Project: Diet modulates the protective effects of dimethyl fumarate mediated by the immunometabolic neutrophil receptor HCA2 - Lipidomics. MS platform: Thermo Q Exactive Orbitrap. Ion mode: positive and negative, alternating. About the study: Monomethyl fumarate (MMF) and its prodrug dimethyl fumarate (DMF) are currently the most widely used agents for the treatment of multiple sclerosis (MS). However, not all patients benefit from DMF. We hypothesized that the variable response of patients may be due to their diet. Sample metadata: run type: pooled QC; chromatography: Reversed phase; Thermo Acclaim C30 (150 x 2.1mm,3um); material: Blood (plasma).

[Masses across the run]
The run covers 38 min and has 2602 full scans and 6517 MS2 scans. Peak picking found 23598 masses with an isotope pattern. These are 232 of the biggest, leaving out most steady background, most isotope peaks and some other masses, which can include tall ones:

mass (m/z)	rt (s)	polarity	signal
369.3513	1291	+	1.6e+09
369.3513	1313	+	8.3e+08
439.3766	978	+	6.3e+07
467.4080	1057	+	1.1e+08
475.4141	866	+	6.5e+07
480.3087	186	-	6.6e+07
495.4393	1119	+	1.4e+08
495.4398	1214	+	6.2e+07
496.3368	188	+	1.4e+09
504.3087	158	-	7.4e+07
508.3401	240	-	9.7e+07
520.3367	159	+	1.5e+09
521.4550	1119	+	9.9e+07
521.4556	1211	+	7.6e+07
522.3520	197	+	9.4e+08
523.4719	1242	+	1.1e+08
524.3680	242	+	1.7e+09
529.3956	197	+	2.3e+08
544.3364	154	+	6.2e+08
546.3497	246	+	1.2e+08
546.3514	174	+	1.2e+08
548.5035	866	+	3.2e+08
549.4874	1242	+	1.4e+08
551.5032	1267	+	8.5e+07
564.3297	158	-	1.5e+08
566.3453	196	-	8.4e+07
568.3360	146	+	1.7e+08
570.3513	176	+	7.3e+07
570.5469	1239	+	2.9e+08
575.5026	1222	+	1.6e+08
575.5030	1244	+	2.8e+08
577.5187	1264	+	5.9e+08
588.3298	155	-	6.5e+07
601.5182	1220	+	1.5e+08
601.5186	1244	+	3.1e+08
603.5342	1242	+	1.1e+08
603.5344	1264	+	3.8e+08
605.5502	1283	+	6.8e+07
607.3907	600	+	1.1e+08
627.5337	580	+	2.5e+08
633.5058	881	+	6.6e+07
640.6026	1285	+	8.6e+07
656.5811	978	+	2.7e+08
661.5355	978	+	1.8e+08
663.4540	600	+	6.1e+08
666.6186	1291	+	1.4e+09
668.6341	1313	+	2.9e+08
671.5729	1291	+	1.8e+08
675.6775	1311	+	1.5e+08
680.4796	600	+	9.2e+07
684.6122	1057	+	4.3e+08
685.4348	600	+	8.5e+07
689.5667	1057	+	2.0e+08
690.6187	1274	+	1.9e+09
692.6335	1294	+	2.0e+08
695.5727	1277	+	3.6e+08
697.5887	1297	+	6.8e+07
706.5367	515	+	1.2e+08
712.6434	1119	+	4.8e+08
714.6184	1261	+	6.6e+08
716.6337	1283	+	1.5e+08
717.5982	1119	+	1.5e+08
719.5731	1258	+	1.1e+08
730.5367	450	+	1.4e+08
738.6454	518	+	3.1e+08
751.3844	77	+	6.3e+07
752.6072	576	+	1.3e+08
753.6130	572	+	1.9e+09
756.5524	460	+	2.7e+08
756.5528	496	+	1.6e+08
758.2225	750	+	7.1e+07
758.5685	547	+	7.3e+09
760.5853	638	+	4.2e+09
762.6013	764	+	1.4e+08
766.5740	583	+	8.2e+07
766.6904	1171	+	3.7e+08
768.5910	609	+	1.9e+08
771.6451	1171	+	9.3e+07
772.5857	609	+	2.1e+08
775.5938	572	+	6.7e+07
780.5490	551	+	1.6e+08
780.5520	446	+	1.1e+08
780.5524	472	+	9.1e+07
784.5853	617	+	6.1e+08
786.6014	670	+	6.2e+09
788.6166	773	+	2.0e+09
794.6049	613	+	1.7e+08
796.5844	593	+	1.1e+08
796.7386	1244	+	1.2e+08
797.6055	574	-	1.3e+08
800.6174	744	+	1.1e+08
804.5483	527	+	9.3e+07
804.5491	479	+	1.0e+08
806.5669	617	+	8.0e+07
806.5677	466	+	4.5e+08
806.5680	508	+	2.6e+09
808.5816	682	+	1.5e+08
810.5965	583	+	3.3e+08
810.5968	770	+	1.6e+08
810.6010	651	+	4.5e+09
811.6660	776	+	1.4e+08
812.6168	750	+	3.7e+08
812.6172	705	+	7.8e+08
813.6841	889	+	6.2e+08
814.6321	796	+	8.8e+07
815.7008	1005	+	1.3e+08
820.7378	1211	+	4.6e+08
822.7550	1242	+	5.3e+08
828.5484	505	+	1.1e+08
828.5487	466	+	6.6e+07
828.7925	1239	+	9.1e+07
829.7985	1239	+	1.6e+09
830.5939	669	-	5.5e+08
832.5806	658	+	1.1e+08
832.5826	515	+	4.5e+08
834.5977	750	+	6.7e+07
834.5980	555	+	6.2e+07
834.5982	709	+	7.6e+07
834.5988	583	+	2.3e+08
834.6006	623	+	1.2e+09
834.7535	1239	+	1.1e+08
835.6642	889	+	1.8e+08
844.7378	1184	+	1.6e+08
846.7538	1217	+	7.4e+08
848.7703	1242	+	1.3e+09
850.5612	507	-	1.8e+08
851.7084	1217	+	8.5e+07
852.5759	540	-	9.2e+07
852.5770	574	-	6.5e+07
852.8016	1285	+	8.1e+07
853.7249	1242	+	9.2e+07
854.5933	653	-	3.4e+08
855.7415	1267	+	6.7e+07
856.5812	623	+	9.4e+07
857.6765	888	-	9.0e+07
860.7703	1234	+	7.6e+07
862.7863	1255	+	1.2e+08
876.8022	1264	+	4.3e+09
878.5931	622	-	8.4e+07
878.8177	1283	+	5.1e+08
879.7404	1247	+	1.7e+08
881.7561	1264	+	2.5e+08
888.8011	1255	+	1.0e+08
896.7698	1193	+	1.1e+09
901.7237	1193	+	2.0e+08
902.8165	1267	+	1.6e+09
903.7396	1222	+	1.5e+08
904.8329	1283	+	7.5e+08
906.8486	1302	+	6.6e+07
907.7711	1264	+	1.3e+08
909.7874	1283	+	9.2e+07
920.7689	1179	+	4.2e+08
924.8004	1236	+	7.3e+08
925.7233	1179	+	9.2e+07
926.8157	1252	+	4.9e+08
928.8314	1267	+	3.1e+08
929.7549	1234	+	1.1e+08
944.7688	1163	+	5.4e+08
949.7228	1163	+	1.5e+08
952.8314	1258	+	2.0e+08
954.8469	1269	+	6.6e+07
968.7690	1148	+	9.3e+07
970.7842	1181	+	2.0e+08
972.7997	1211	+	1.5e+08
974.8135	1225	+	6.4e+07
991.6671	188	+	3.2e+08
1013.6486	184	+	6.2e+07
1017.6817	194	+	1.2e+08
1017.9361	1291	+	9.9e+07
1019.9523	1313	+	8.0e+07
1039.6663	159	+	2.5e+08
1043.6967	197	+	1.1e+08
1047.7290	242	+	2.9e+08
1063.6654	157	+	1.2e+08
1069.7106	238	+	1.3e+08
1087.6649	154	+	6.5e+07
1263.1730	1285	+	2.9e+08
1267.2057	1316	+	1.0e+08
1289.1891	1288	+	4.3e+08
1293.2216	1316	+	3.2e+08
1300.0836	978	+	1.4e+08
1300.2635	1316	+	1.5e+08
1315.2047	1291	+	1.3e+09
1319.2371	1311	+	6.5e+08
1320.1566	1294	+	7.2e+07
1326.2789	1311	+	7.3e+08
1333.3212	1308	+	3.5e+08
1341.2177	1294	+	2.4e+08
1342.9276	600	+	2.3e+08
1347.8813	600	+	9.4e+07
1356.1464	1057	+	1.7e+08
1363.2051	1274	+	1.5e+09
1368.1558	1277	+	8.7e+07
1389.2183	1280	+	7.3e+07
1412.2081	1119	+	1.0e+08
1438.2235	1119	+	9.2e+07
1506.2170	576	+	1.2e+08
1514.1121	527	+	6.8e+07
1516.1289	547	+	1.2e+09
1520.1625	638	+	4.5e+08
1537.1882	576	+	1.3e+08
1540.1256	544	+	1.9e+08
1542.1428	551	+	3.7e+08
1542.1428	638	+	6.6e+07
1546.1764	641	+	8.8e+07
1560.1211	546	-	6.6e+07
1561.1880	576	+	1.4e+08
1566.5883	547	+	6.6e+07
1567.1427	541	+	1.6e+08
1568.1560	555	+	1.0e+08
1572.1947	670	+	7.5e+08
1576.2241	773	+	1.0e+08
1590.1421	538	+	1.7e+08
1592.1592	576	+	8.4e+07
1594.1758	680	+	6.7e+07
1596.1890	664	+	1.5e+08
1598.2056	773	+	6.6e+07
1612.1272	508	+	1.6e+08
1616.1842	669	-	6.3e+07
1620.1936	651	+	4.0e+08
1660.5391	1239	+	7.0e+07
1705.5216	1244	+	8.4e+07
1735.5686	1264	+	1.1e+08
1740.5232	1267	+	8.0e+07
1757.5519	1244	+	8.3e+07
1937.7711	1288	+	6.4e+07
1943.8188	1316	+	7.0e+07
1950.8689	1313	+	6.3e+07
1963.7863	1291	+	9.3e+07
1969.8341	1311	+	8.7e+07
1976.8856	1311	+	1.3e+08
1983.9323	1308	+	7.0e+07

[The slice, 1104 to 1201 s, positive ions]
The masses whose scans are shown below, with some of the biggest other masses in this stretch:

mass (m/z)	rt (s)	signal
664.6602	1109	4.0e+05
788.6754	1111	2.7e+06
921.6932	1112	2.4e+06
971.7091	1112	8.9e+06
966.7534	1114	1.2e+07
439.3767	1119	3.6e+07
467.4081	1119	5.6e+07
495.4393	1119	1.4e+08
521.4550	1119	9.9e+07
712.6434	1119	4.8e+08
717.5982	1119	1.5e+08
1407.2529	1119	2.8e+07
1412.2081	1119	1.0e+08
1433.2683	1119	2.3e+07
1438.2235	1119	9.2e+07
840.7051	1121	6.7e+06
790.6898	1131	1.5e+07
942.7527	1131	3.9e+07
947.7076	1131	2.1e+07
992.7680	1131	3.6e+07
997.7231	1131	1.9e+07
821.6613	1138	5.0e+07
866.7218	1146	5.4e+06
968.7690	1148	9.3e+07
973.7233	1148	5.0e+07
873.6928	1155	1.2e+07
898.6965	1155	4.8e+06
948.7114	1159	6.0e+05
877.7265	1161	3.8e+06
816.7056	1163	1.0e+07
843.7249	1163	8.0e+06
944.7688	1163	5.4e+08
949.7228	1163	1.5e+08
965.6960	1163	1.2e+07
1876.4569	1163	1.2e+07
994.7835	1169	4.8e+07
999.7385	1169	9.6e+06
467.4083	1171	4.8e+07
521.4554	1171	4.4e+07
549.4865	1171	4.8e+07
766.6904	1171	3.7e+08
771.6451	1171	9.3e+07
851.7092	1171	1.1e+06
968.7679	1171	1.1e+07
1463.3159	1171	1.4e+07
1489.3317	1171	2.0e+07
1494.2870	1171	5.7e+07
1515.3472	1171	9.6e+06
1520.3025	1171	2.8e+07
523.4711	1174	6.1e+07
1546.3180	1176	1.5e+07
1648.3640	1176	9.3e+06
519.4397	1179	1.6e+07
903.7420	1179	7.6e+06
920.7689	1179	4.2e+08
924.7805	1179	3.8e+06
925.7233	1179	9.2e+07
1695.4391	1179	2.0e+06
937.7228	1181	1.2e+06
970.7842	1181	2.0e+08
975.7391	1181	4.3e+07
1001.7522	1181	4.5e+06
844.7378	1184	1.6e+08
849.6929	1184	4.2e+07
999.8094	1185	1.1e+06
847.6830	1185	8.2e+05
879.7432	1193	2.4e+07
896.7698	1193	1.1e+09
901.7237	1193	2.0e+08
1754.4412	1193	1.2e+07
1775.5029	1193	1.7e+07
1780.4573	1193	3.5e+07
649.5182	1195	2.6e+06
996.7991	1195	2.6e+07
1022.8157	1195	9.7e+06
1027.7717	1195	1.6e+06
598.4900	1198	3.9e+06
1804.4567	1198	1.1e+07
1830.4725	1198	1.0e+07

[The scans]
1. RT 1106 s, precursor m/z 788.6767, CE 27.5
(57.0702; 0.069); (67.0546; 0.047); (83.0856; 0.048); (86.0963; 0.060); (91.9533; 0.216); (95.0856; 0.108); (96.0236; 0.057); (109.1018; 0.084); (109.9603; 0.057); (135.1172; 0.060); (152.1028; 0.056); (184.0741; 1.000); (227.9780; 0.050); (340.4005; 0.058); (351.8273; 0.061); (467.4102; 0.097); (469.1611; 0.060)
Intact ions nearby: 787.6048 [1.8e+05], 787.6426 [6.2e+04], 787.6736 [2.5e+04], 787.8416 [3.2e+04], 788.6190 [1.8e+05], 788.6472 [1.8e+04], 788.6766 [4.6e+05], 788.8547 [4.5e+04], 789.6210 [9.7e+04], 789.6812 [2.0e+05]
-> Small ions: 135.1172 C10H15+, 109.1018 C8H13+, 95.0856 C7H11+, 86.0963 C5H12N+, 57.0702 C4H9+.

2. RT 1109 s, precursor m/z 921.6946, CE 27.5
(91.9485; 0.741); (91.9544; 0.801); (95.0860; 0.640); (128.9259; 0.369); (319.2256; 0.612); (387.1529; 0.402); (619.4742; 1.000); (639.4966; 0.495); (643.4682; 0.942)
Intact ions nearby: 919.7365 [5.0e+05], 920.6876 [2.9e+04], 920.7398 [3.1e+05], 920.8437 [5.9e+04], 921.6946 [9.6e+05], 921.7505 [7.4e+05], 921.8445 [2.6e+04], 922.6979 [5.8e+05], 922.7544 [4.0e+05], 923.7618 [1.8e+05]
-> Tentative composition C61H93O6+.

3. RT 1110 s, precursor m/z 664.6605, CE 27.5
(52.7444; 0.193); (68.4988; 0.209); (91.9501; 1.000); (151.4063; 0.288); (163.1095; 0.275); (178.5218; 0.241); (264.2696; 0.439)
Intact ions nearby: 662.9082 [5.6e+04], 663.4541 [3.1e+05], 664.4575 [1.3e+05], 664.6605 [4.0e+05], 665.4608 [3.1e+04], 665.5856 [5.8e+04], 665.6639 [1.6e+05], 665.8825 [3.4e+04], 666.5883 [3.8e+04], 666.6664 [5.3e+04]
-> Tentative composition C43H86NO3+. Some main peaks are unassigned, so the spectrum may be mixed.

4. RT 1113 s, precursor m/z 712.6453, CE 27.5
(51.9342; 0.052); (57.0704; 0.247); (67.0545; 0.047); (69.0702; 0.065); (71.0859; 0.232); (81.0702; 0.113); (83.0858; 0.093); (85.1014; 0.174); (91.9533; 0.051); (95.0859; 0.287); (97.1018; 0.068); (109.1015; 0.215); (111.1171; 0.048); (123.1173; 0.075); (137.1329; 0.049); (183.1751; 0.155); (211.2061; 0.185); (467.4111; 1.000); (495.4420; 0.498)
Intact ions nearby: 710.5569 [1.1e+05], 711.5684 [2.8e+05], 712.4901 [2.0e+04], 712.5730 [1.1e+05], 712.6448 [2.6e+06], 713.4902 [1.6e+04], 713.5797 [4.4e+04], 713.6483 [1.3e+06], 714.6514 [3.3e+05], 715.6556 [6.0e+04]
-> [M+NH4]+ of TG 40:0, C43H82O6 (rule-based lipid annotation).
Peak assignments: 57.0704: C4H9+ | 67.0545: C5H7+ | 69.0702: C5H9+ | 71.0859: C5H11+ | 81.0702: C6H9+ | 83.0858: C6H11+ | 85.1014: C6H13+ | 95.0859: C7H11+ | 97.1018: C7H13+ | 109.1015: C8H13+ | 111.1171: C8H15+ | 123.1173: C9H15+ | 137.1329: C10H17+ | 183.1751: C12H23O+ | 211.2061: C14H27O+ | 467.4111: C29H55O4+ | 495.4420: C31H59O4+

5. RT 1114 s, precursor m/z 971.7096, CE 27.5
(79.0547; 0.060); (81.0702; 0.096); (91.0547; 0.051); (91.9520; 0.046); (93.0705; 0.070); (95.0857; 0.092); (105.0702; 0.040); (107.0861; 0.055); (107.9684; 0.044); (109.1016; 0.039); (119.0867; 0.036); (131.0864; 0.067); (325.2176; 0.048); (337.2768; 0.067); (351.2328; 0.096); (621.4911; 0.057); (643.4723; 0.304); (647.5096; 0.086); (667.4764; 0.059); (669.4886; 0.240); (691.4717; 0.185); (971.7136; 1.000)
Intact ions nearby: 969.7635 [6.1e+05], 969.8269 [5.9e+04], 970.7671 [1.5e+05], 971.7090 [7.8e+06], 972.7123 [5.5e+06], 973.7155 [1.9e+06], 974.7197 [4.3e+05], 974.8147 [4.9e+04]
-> Tentative composition C63H96NaO6+.
Peak assignments: 79.0547: C6H7+ | 81.0702: C6H9+ | 91.0547: C7H7+ | 93.0705: C7H9+ | 95.0857: C7H11+ | 105.0702: C8H9+ | 107.0861: C8H11+ | 109.1016: C8H13+ | 119.0867: C9H11+ | 131.0864: C10H11+ | 325.2176: C22H29O2+ | 337.2768: C21H37O3+ | 647.5096: C43H67O4+ | 971.7136: precursor

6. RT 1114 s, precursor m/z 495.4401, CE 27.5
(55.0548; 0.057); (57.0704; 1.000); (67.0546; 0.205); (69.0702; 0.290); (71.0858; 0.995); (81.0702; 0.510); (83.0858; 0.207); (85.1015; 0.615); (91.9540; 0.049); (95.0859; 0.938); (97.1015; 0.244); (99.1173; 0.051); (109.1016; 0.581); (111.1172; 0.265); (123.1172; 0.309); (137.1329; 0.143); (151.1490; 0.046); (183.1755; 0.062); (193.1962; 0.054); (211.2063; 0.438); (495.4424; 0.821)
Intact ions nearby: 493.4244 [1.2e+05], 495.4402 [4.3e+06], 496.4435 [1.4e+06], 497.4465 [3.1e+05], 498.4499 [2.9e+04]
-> The ion is C31H59O4+. (p = 1.00).
Peak assignments: 55.0548: C4H7+ | 57.0704: C4H9+ | 67.0546: C5H7+ | 69.0702: C5H9+ | 71.0858: C5H11+ | 81.0702: C6H9+ | 83.0858: C6H11+ | 85.1015: C6H13+ | 95.0859: C7H11+ | 97.1015: C7H13+ | 99.1173: C7H15+ | 109.1016: C8H13+ | 111.1172: C8H15+ | 123.1172: C9H15+ | 137.1329: C10H17+ | 151.1490: C11H19+ | 183.1755: C12H23O+ | 193.1962: C14H25+ | 211.2063: C14H27O+ | 495.4424: precursor

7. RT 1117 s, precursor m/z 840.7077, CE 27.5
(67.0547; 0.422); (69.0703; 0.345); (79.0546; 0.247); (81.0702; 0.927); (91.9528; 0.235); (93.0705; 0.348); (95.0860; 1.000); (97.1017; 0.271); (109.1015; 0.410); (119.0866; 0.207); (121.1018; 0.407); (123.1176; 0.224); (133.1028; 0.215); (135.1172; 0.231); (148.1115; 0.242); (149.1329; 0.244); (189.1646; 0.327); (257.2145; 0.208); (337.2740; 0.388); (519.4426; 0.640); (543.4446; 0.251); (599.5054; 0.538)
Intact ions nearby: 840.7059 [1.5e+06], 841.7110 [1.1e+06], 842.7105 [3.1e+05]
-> The ion is C53H94NO6+. (p = 0.99).
Peak assignments: 67.0547: C5H7+ | 69.0703: C5H9+ | 79.0546: C6H7+ | 81.0702: C6H9+ | 93.0705: C7H9+ | 95.0860: C7H11+ | 97.1017: C7H13+ | 109.1015: C8H13+ | 119.0866: C9H11+ | 121.1018: C9H13+ | 123.1176: C9H15+ | 133.1028: C10H13+ | 135.1172: C10H15+ | 149.1329: C11H17+ | 189.1646: C14H21+ | 257.2145: C18H27N+• | 337.2740: C21H37O3+ | 519.4426: C33H59O4+ | 543.4446: C35H59O4+ | 599.5054: C39H67O4+

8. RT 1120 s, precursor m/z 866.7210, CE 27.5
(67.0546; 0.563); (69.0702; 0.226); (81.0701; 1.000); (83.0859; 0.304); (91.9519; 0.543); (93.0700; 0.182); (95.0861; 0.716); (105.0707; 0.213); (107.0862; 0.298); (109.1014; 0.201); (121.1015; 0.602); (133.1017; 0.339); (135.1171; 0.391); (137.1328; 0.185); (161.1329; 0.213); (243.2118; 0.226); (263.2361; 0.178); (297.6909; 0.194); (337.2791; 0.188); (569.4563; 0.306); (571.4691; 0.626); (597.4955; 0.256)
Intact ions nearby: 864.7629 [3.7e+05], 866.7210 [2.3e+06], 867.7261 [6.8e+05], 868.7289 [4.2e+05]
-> The ion is C55H96NO6+. (p = 1.00).
Peak assignments: 67.0546: C5H7+ | 69.0702: C5H9+ | 81.0701: C6H9+ | 83.0859: C6H11+ | 93.0700: C7H9+ | 95.0861: C7H11+ | 105.0707: C8H9+ | 107.0862: C8H11+ | 109.1014: C8H13+ | 121.1015: C9H13+ | 133.1017: C10H13+ | 135.1171: C10H15+ | 137.1328: C10H17+ | 161.1329: C12H17+ | 243.2118: C18H27+ | 263.2361: C18H31O+ | 337.2791: C24H35N+• | 569.4563: C37H61O4+

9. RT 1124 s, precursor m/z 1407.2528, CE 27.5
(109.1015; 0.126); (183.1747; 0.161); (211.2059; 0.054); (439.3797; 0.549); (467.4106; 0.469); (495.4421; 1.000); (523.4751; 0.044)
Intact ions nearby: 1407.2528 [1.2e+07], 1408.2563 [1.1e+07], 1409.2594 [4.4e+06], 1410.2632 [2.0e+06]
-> Appears at about the same time as scan 4, and the two masses fit one molecule, C43H82O6, as [M+NH4]+ there and [2M+NH4]+ here. That would make the ion C86H168NO12+.
Peak assignments: 109.1015: C8H13+ | 183.1747: C12H23O+ | 211.2059: C14H27O+ | 439.3797: C27H51O4+ | 467.4106: C29H55O4+ | 495.4421: C31H59O4+

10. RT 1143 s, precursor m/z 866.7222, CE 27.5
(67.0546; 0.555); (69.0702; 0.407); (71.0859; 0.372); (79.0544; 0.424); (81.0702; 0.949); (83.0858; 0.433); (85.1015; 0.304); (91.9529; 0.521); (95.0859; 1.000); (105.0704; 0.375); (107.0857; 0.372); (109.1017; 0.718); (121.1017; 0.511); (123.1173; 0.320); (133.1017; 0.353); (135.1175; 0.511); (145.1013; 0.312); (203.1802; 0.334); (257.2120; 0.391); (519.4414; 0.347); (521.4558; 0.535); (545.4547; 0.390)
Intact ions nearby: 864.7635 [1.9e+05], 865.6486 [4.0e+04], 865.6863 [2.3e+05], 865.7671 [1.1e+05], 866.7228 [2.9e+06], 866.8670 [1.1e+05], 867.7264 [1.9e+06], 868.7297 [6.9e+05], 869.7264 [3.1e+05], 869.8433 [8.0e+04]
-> Tentative composition C55H96NO6+.
Peak assignments: 67.0546: C5H7+ | 69.0702: C5H9+ | 71.0859: C5H11+ | 79.0544: C6H7+ | 81.0702: C6H9+ | 83.0858: C6H11+ | 85.1015: C6H13+ | 95.0859: C7H11+ | 105.0704: C8H9+ | 107.0857: C8H11+ | 109.1017: C8H13+ | 121.1017: C9H13+ | 123.1173: C9H15+ | 133.1017: C10H13+ | 135.1175: C10H15+ | 145.1013: C11H13+ | 203.1802: C15H23+ | 257.2120: C15H29O3+ | 519.4414: C33H59O4+ | 521.4558: C33H61O4+ | 545.4547: C35H61O4+

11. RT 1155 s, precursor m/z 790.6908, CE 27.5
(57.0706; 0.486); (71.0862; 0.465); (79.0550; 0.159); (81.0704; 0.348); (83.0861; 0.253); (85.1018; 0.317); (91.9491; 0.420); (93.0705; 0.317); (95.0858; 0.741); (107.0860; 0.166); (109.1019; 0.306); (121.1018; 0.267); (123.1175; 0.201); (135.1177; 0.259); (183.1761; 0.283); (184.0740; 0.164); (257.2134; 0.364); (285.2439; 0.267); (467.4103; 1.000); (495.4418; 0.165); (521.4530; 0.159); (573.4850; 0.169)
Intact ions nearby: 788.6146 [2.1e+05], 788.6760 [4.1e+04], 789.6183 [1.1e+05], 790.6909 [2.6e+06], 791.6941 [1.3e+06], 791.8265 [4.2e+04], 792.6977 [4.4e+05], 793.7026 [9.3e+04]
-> Likely formula C49H88O6 ([M+NH4]+, ion C49H92NO6+). (p = 0.97).
Peak assignments: 57.0706: C4H9+ | 71.0862: C5H11+ | 79.0550: C6H7+ | 81.0704: C6H9+ | 83.0861: C6H11+ | 85.1018: C6H13+ | 93.0705: C7H9+ | 95.0858: C7H11+ | 107.0860: C8H11+ | 109.1019: C8H13+ | 121.1018: C9H13+ | 123.1175: C9H15+ | 135.1177: C10H15+ | 183.1761: C12H23O+ | 257.2134: C15H29O3+ | 285.2439: C17H33O3+ | 467.4103: C29H55O4+ | 495.4418: C31H59O4+

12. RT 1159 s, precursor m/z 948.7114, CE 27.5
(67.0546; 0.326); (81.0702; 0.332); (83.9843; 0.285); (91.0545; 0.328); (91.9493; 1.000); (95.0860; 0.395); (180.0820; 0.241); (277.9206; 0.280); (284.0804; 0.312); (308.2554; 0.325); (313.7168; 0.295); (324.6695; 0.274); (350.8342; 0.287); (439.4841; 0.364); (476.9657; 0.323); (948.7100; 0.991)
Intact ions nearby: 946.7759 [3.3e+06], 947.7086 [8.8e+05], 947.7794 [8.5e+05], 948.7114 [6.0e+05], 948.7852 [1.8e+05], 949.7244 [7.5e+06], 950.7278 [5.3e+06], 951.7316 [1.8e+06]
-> Small ions: 95.0860 C7H11+, 91.0545 C7H7+, 81.0702 C6H9+, 67.0546 C5H7+. Commonly read as 91.0545 (benzyl or tropylium), though other structures fit.

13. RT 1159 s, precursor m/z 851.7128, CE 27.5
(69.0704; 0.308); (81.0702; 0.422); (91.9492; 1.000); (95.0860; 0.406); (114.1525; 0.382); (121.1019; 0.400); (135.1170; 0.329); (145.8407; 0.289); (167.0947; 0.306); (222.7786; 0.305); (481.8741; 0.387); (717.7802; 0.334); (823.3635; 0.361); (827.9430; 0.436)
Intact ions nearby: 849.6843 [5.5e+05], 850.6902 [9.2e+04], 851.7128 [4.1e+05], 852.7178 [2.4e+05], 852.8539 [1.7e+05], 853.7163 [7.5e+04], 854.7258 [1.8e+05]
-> Tentative composition C55H95O6+. A better scan would help confirm this. Some main peaks are unassigned, so the spectrum may be mixed.

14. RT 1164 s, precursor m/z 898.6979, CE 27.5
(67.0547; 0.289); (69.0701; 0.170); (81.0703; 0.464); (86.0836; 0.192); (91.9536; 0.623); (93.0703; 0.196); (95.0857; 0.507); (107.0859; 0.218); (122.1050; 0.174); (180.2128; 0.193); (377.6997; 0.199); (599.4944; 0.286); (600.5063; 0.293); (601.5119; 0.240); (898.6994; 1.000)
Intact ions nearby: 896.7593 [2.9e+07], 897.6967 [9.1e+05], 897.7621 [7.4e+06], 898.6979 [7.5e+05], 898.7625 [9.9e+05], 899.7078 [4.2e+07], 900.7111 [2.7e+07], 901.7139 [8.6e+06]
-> Tentative composition C57H94NaO6+. What was isolated is the M+1 isotope of that ion. (p = 0.80) The spectrum may be mixed.

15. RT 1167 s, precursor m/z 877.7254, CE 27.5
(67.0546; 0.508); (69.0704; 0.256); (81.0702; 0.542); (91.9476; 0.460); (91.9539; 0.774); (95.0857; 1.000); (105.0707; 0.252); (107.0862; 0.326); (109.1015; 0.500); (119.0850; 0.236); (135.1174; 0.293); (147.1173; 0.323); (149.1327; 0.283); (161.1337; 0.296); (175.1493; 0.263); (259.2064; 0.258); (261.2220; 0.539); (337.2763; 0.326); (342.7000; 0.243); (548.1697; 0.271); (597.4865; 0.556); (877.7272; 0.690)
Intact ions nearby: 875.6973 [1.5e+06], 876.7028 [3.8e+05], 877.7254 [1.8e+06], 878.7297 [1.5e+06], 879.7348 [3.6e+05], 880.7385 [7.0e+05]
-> Tentative composition C57H97O6+. (p = 0.55).
Peak assignments: 67.0546: C5H7+ | 69.0704: C5H9+ | 81.0702: C6H9+ | 95.0857: C7H11+ | 105.0707: C8H9+ | 107.0862: C8H11+ | 109.1015: C8H13+ | 119.0850: C9H11+ | 135.1174: C10H15+ | 147.1173: C11H15+ | 149.1327: C11H17+ | 161.1337: C12H17+ | 175.1493: C13H19+ | 259.2064: C18H27O+ | 261.2220: C18H29O+ | 337.2763: C21H37O3+ | 597.4865: C39H65O4+ | 877.7272: precursor

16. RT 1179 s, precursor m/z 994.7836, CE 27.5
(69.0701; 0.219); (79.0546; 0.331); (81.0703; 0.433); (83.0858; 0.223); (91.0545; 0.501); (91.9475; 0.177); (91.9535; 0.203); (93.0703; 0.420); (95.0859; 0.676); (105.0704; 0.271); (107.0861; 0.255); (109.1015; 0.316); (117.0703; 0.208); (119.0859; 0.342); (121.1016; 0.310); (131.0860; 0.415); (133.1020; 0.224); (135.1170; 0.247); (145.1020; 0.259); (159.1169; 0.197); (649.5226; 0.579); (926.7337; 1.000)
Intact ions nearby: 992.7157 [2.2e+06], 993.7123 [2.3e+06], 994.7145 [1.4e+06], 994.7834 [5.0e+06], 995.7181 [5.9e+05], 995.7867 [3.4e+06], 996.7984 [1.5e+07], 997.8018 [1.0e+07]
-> The ion is C65H104NO6+. (p = 1.00). Class: Glycerolipids.
Peak assignments: 69.0701: C5H9+ | 79.0546: C6H7+ | 81.0703: C6H9+ | 83.0858: C6H11+ | 91.0545: C7H7+ | 93.0703: C7H9+ | 95.0859: C7H11+ | 105.0704: C8H9+ | 107.0861: C8H11+ | 109.1015: C8H13+ | 117.0703: C9H9+ | 119.0859: C9H11+ | 121.1016: C9H13+ | 131.0860: C10H11+ | 133.1020: C10H13+ | 135.1170: C10H15+ | 145.1020: C11H13+ | 159.1169: C12H15+ | 649.5226: C43H69O4+ | 926.7337: C60H96NO6+

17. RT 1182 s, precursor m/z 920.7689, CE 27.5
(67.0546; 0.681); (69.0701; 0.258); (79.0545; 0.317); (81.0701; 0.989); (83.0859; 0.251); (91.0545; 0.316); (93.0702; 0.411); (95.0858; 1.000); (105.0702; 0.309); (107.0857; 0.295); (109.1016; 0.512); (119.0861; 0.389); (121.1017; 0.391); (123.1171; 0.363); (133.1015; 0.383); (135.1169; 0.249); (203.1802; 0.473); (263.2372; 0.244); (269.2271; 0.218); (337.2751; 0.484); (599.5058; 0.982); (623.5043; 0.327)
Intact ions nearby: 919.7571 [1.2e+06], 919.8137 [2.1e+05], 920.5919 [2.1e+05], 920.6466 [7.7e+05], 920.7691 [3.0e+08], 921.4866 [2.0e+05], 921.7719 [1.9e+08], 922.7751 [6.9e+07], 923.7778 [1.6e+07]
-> [M+NH4]+ of TG 56:8, C59H98O6 (rule-based lipid annotation).
Peak assignments: 67.0546: C5H7+ | 69.0701: C5H9+ | 79.0545: C6H7+ | 81.0701: C6H9+ | 83.0859: C6H11+ | 91.0545: C7H7+ | 93.0702: C7H9+ | 95.0858: C7H11+ | 105.0702: C8H9+ | 107.0857: C8H11+ | 109.1016: C8H13+ | 119.0861: C9H11+ | 121.1017: C9H13+ | 123.1171: C9H15+ | 133.1015: C10H13+ | 135.1169: C10H15+ | 203.1802: C15H23+ | 263.2372: C18H31O+ | 269.2271: C20H29+ | 337.2751: C21H37O3+ | 599.5058: C39H67O4+ | 623.5043: C41H67O4+

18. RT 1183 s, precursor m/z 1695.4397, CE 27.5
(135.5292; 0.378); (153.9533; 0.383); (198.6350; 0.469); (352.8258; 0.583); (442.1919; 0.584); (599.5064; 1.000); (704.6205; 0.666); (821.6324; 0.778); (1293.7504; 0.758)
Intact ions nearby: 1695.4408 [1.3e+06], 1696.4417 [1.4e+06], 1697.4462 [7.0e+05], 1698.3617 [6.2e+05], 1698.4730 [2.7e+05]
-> Tentative composition C108H192NO12+. Another ion of the same compound would help confirm this. Some main peaks are unassigned, so the spectrum may be mixed.

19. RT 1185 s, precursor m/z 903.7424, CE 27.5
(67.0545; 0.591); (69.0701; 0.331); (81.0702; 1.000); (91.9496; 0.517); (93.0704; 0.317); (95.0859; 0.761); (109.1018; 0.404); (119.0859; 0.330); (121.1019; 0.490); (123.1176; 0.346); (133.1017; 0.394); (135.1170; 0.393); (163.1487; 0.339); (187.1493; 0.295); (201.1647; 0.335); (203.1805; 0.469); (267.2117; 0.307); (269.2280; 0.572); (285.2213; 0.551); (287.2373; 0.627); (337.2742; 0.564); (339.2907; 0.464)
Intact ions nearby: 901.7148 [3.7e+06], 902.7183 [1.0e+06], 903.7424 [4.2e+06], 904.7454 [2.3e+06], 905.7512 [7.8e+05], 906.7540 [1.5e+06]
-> Comes out with scan 17, and together they fit one molecule, C59H98O6, as [M+NH4]+ there and [M+H]+ here. So this ion is probably C59H99O6+.
Peak assignments: 67.0545: C5H7+ | 69.0701: C5H9+ | 81.0702: C6H9+ | 93.0704: C7H9+ | 95.0859: C7H11+ | 109.1018: C8H13+ | 119.0859: C9H11+ | 121.1019: C9H13+ | 123.1176: C9H15+ | 133.1017: C10H13+ | 135.1170: C10H15+ | 163.1487: C12H19+ | 187.1493: C14H19+ | 201.1647: C15H21+ | 203.1805: C15H23+ | 267.2117: C20H27+ | 269.2280: C20H29+ | 285.2213: C20H29O+ | 287.2373: C20H31O+ | 337.2742: C21H37O3+ | 339.2907: C21H39O3+

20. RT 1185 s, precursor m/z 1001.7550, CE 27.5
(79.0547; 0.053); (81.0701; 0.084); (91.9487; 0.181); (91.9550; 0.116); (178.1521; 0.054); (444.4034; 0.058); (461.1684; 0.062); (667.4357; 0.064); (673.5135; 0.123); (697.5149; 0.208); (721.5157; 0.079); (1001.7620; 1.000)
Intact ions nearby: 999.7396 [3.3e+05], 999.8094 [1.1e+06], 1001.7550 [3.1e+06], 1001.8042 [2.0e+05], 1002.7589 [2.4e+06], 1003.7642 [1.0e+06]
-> The ion is C65H102NaO6+. Another ion of the same compound would help confirm this.

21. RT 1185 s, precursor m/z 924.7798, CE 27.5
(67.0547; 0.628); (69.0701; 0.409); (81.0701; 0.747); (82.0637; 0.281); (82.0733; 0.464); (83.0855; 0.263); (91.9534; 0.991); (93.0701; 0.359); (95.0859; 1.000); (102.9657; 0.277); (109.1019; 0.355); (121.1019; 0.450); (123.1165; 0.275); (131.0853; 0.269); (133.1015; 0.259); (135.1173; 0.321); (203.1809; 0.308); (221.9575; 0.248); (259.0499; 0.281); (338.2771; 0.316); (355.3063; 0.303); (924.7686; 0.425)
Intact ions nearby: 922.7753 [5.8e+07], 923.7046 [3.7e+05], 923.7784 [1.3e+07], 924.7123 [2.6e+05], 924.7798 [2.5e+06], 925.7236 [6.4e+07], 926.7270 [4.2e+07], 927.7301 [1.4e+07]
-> Small ions: 135.1173 C10H15+, 133.1015 C10H13+, 121.1019 C9H13+, 109.1019 C8H13+, 95.0859 C7H11+, 93.0701 C7H9+, 83.0855 C6H11+, 81.0701 C6H9+, 69.0701 C5H9+, 67.0547 C5H7+.

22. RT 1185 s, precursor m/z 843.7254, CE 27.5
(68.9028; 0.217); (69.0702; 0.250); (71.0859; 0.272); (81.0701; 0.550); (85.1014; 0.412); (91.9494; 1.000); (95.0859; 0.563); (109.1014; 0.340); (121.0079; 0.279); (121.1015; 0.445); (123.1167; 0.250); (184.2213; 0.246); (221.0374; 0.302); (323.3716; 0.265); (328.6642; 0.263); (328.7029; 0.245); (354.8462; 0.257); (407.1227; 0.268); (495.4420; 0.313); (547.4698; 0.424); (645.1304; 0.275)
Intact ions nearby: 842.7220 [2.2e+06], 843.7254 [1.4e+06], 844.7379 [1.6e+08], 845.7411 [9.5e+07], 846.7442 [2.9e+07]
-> Tentative composition C53H96NO6+. What was isolated is the M+1 isotope of that ion. (p = 0.62)

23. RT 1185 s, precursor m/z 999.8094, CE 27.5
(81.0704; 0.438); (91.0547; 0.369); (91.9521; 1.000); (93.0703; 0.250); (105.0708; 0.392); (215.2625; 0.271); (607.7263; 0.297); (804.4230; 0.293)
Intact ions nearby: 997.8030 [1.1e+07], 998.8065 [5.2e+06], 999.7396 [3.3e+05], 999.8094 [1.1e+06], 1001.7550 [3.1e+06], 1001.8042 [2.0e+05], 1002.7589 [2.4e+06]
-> Tentative composition C64H107N2O6+. Another ion of the same compound would help confirm this.

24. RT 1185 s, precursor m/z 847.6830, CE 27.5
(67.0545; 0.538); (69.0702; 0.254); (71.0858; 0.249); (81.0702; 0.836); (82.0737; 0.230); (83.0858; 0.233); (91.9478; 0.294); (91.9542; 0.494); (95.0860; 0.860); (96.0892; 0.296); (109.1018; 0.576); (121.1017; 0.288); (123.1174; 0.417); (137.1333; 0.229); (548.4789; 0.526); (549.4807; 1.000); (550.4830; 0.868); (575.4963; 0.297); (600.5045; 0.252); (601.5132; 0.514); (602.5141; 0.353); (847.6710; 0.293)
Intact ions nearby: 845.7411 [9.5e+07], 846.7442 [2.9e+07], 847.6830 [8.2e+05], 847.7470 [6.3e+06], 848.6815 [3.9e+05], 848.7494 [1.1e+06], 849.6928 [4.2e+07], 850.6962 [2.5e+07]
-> Tentative composition C53H92NaO6+. Another ion of the same compound would help confirm this. (p = 0.62) The spectrum may be mixed.
Peak assignments: 67.0545: C5H7+ | 69.0702: C5H9+ | 71.0858: C5H11+ | 81.0702: C6H9+ | 83.0858: C6H11+ | 95.0860: C7H11+ | 109.1018: C8H13+ | 121.1017: C9H13+ | 123.1174: C9H15+ | 137.1333: C10H17+

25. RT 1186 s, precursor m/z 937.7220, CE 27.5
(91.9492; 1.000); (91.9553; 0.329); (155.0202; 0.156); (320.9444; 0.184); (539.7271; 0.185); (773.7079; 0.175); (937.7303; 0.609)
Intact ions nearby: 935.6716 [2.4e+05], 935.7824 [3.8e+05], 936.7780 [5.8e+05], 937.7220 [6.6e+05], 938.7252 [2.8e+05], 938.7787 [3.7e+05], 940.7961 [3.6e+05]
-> Tentative composition C60H98NaO6+. Another ion of the same compound would help confirm this. Some main peaks are unassigned, so the spectrum may be mixed.

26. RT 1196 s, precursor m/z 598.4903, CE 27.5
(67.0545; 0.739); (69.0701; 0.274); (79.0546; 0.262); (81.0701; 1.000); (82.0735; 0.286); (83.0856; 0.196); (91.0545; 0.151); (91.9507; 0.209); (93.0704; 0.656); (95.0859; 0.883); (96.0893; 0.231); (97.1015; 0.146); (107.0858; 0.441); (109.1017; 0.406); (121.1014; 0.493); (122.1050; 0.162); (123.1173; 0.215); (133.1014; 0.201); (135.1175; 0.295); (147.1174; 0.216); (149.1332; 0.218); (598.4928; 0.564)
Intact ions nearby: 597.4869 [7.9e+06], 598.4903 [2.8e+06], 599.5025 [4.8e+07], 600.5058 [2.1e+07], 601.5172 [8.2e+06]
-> Small ions: 149.1332 C11H17+, 147.1174 C11H15+, 135.1175 C10H15+, 133.1014 C10H13+, 123.1173 C9H15+, 121.1014 C9H13+, 109.1017 C8H13+, 107.0858 C8H11+, 97.1015 C7H13+, 95.0859 C7H11+, 93.0704 C7H9+, 91.0545 C7H7+, 83.0856 C6H11+, 81.0701 C6H9+, 79.0546 C6H7+, 69.0701 C5H9+, 67.0545 C5H7+. Commonly read as 91.0545 (benzyl or tropylium), though other structures fit.

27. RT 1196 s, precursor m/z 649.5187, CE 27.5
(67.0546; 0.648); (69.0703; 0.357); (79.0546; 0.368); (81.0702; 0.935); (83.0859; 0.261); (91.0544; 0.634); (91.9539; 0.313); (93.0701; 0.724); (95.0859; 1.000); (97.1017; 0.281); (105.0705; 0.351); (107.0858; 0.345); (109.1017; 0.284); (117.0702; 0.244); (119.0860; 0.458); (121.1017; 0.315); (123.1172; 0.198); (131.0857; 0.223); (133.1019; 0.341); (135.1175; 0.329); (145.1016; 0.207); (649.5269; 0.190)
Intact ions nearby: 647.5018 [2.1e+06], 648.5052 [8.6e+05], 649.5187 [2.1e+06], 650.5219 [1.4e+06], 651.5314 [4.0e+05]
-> Likely formula C43H70O5 ([M+H-H2O]+, ion C43H69O4+). (p = 0.87).
Peak assignments: 67.0546: C5H7+ | 69.0703: C5H9+ | 79.0546: C6H7+ | 81.0702: C6H9+ | 83.0859: C6H11+ | 91.0544: C7H7+ | 93.0701: C7H9+ | 95.0859: C7H11+ | 97.1017: C7H13+ | 105.0705: C8H9+ | 107.0858: C8H11+ | 109.1017: C8H13+ | 117.0702: C9H9+ | 119.0860: C9H11+ | 121.1017: C9H13+ | 123.1172: C9H15+ | 131.0857: C10H11+ | 133.1019: C10H13+ | 135.1175: C10H15+ | 145.1016: C11H13+ | 649.5269: precursor

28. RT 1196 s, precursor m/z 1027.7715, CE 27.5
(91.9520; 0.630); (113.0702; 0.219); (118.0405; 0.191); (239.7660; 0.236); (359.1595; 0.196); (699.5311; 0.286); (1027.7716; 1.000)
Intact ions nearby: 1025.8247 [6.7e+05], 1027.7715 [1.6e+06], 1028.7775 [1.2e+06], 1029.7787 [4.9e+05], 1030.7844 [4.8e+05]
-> Tentative composition C67H104NaO6+. Another ion of the same compound would help confirm this.

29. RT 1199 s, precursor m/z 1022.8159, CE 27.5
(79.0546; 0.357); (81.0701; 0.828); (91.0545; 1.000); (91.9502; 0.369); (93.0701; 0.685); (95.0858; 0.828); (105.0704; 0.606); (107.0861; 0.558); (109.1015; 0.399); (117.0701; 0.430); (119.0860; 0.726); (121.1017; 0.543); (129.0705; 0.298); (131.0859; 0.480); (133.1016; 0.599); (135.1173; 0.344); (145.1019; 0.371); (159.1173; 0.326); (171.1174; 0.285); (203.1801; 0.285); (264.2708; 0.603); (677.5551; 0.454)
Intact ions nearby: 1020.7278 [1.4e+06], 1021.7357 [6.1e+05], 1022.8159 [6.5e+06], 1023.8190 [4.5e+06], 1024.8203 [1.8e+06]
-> The ion is C67H108NO6+. (p = 0.99).
Peak assignments: 79.0546: C6H7+ | 81.0701: C6H9+ | 91.0545: C7H7+ | 93.0701: C7H9+ | 95.0858: C7H11+ | 105.0704: C8H9+ | 107.0861: C8H11+ | 109.1015: C8H13+ | 117.0701: C9H9+ | 119.0860: C9H11+ | 121.1017: C9H13+ | 129.0705: C10H9+ | 131.0859: C10H11+ | 133.1016: C10H13+ | 135.1173: C10H15+ | 145.1019: C11H13+ | 159.1173: C12H15+ | 171.1174: C13H15+ | 203.1801: C15H23+ | 264.2708: C18H34N+ | 677.5551: C45H73O4+

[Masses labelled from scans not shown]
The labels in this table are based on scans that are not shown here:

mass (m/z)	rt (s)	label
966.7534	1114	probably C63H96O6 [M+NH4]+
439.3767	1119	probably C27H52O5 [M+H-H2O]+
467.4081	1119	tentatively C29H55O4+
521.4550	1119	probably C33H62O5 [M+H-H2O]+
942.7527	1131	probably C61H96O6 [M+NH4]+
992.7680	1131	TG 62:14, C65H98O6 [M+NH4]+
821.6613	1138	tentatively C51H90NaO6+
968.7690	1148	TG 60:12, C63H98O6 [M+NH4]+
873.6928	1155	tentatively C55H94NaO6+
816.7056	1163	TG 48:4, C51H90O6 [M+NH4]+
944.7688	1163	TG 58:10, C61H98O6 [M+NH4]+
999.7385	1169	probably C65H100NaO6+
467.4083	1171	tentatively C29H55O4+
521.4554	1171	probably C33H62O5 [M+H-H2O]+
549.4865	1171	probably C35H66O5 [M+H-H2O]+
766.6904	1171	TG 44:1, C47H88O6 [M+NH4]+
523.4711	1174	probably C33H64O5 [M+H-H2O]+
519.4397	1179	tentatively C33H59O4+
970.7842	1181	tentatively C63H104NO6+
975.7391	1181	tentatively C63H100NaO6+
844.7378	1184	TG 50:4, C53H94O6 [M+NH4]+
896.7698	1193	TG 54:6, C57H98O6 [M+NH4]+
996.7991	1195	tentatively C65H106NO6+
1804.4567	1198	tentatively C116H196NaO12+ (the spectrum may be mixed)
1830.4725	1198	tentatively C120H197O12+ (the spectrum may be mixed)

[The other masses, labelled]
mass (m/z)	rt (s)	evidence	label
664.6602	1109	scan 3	tentatively C43H86NO3+ (the spectrum may be mixed)
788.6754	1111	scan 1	unlabelled
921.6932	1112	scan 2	tentatively C61H93O6+
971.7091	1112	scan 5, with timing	probably [M+Na]+ of the molecule that gives 966.7534 (C63H96O6)
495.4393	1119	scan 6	C31H59O4+
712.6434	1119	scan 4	TG 40:0, C43H82O6 [M+NH4]+
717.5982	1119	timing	probably [M+Na]+ of the molecule that gives 712.6434 (TG 40:0)
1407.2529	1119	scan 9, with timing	probably [2M+NH4]+ of the molecule that gives 712.6434 (TG 40:0)
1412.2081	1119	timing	probably [2M+Na]+ of the molecule that gives 712.6434 (TG 40:0)
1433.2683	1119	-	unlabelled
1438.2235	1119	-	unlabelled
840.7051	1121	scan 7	C53H94NO6+
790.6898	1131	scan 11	probably C49H88O6 [M+NH4]+
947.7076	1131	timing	probably [M+Na]+ of the molecule that gives 942.7527 (C61H96O6)
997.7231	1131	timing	probably [M+Na]+ of the molecule that gives 992.7680 (TG 62:14)
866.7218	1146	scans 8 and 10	C55H96NO6+
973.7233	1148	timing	probably [M+Na]+ of the molecule that gives 968.7690 (TG 60:12)
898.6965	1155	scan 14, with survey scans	probably an isotope peak of 897.6935
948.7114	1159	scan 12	unlabelled
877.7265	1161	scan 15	tentatively C57H97O6+
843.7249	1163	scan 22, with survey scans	probably an isotope peak of 842.7215
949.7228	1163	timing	probably [M+Na]+ of the molecule that gives 944.7688 (TG 58:10)
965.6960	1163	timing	probably [M+K]+ of the molecule that gives 944.7688 (TG 58:10)
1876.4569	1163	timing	probably [2M+Na]+ of the molecule that gives 944.7688 (TG 58:10)
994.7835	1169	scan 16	C65H104NO6+
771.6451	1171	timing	probably [M+Na]+ of the molecule that gives 766.6904 (TG 44:1)
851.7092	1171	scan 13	tentatively C55H95O6+ (the spectrum may be mixed)
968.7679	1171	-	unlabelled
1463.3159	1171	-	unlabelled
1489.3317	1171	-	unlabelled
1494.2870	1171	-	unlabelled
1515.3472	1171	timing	probably [2M+NH4]+ of the molecule that gives 766.6904 (TG 44:1)
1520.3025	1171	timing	probably [2M+Na]+ of the molecule that gives 766.6904 (TG 44:1)
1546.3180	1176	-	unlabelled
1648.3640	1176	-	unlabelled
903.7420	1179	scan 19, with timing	probably [M+H]+ of the molecule that gives 920.7689 (TG 56:8)
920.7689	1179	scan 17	TG 56:8, C59H98O6 [M+NH4]+
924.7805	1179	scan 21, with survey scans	probably an isotope peak of 920.7689
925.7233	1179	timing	probably [M+Na]+ of the molecule that gives 920.7689 (TG 56:8)
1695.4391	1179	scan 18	tentatively C108H192NO12+ (the spectrum may be mixed)
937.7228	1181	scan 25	tentatively C60H98NaO6+ (the spectrum may be mixed)
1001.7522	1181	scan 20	probably C65H102NaO6+
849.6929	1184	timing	probably [M+Na]+ of the molecule that gives 844.7378 (TG 50:4)
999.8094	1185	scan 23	tentatively C64H107N2O6+
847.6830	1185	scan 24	tentatively C53H92NaO6+ (the spectrum may be mixed)
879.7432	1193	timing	probably [M+H]+ of the molecule that gives 896.7698 (TG 54:6)
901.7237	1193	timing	probably [M+Na]+ of the molecule that gives 896.7698 (TG 54:6)
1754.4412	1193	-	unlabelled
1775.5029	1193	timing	probably [2M+NH4]+ of the molecule that gives 896.7698 (TG 54:6)
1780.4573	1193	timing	probably [2M+Na]+ of the molecule that gives 896.7698 (TG 54:6)
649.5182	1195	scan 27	probably C43H70O5 [M+H-H2O]+
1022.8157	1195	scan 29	C67H108NO6+
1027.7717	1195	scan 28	tentatively C67H104NaO6+
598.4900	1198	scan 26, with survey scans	probably an isotope peak of 597.4868

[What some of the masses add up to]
- At 1114 s, 2 masses probably come from one molecule, C63H96O6: 966.7534 [M+NH4]+ and 971.7091 [M+Na]+.
- At 1119 s, 4 masses probably come from one molecule, TG 40:0 (C43H82O6): 712.6434 [M+NH4]+, 717.5982 [M+Na]+, 1412.2081 [2M+Na]+ and 1407.2529 [2M+NH4]+.
- At 1131 s, 2 masses probably come from one molecule, TG 62:14 (C65H98O6): 992.7680 [M+NH4]+ and 997.7231 [M+Na]+.
- At 1131 s, 2 masses probably come from one molecule, C61H96O6: 942.7527 [M+NH4]+ and 947.7076 [M+Na]+.
- At 1148 s, 2 masses probably come from one molecule, TG 60:12 (C63H98O6): 968.7690 [M+NH4]+ and 973.7233 [M+Na]+.
- At 1163 s, 4 masses probably come from one molecule, TG 58:10 (C61H98O6): 944.7688 [M+NH4]+, 949.7228 [M+Na]+, 965.6960 [M+K]+ and 1876.4569 [2M+Na]+.
- At 1171 s, 4 masses probably come from one molecule, TG 44:1 (C47H88O6): 766.6904 [M+NH4]+, 771.6451 [M+Na]+, 1520.3025 [2M+Na]+ and 1515.3472 [2M+NH4]+.
- At 1179 s, 3 masses probably come from one molecule, TG 56:8 (C59H98O6): 920.7689 [M+NH4]+, 903.7420 [M+H]+ and 925.7233 [M+Na]+.
- At 1184 s, 2 masses probably come from one molecule, TG 50:4 (C53H94O6): 844.7378 [M+NH4]+ and 849.6929 [M+Na]+.
- At 1193 s, 5 masses probably come from one molecule, TG 54:6 (C57H98O6): 896.7698 [M+NH4]+, 879.7432 [M+H]+, 901.7237 [M+Na]+, 1780.4573 [2M+Na]+ and 1775.5029 [2M+NH4]+.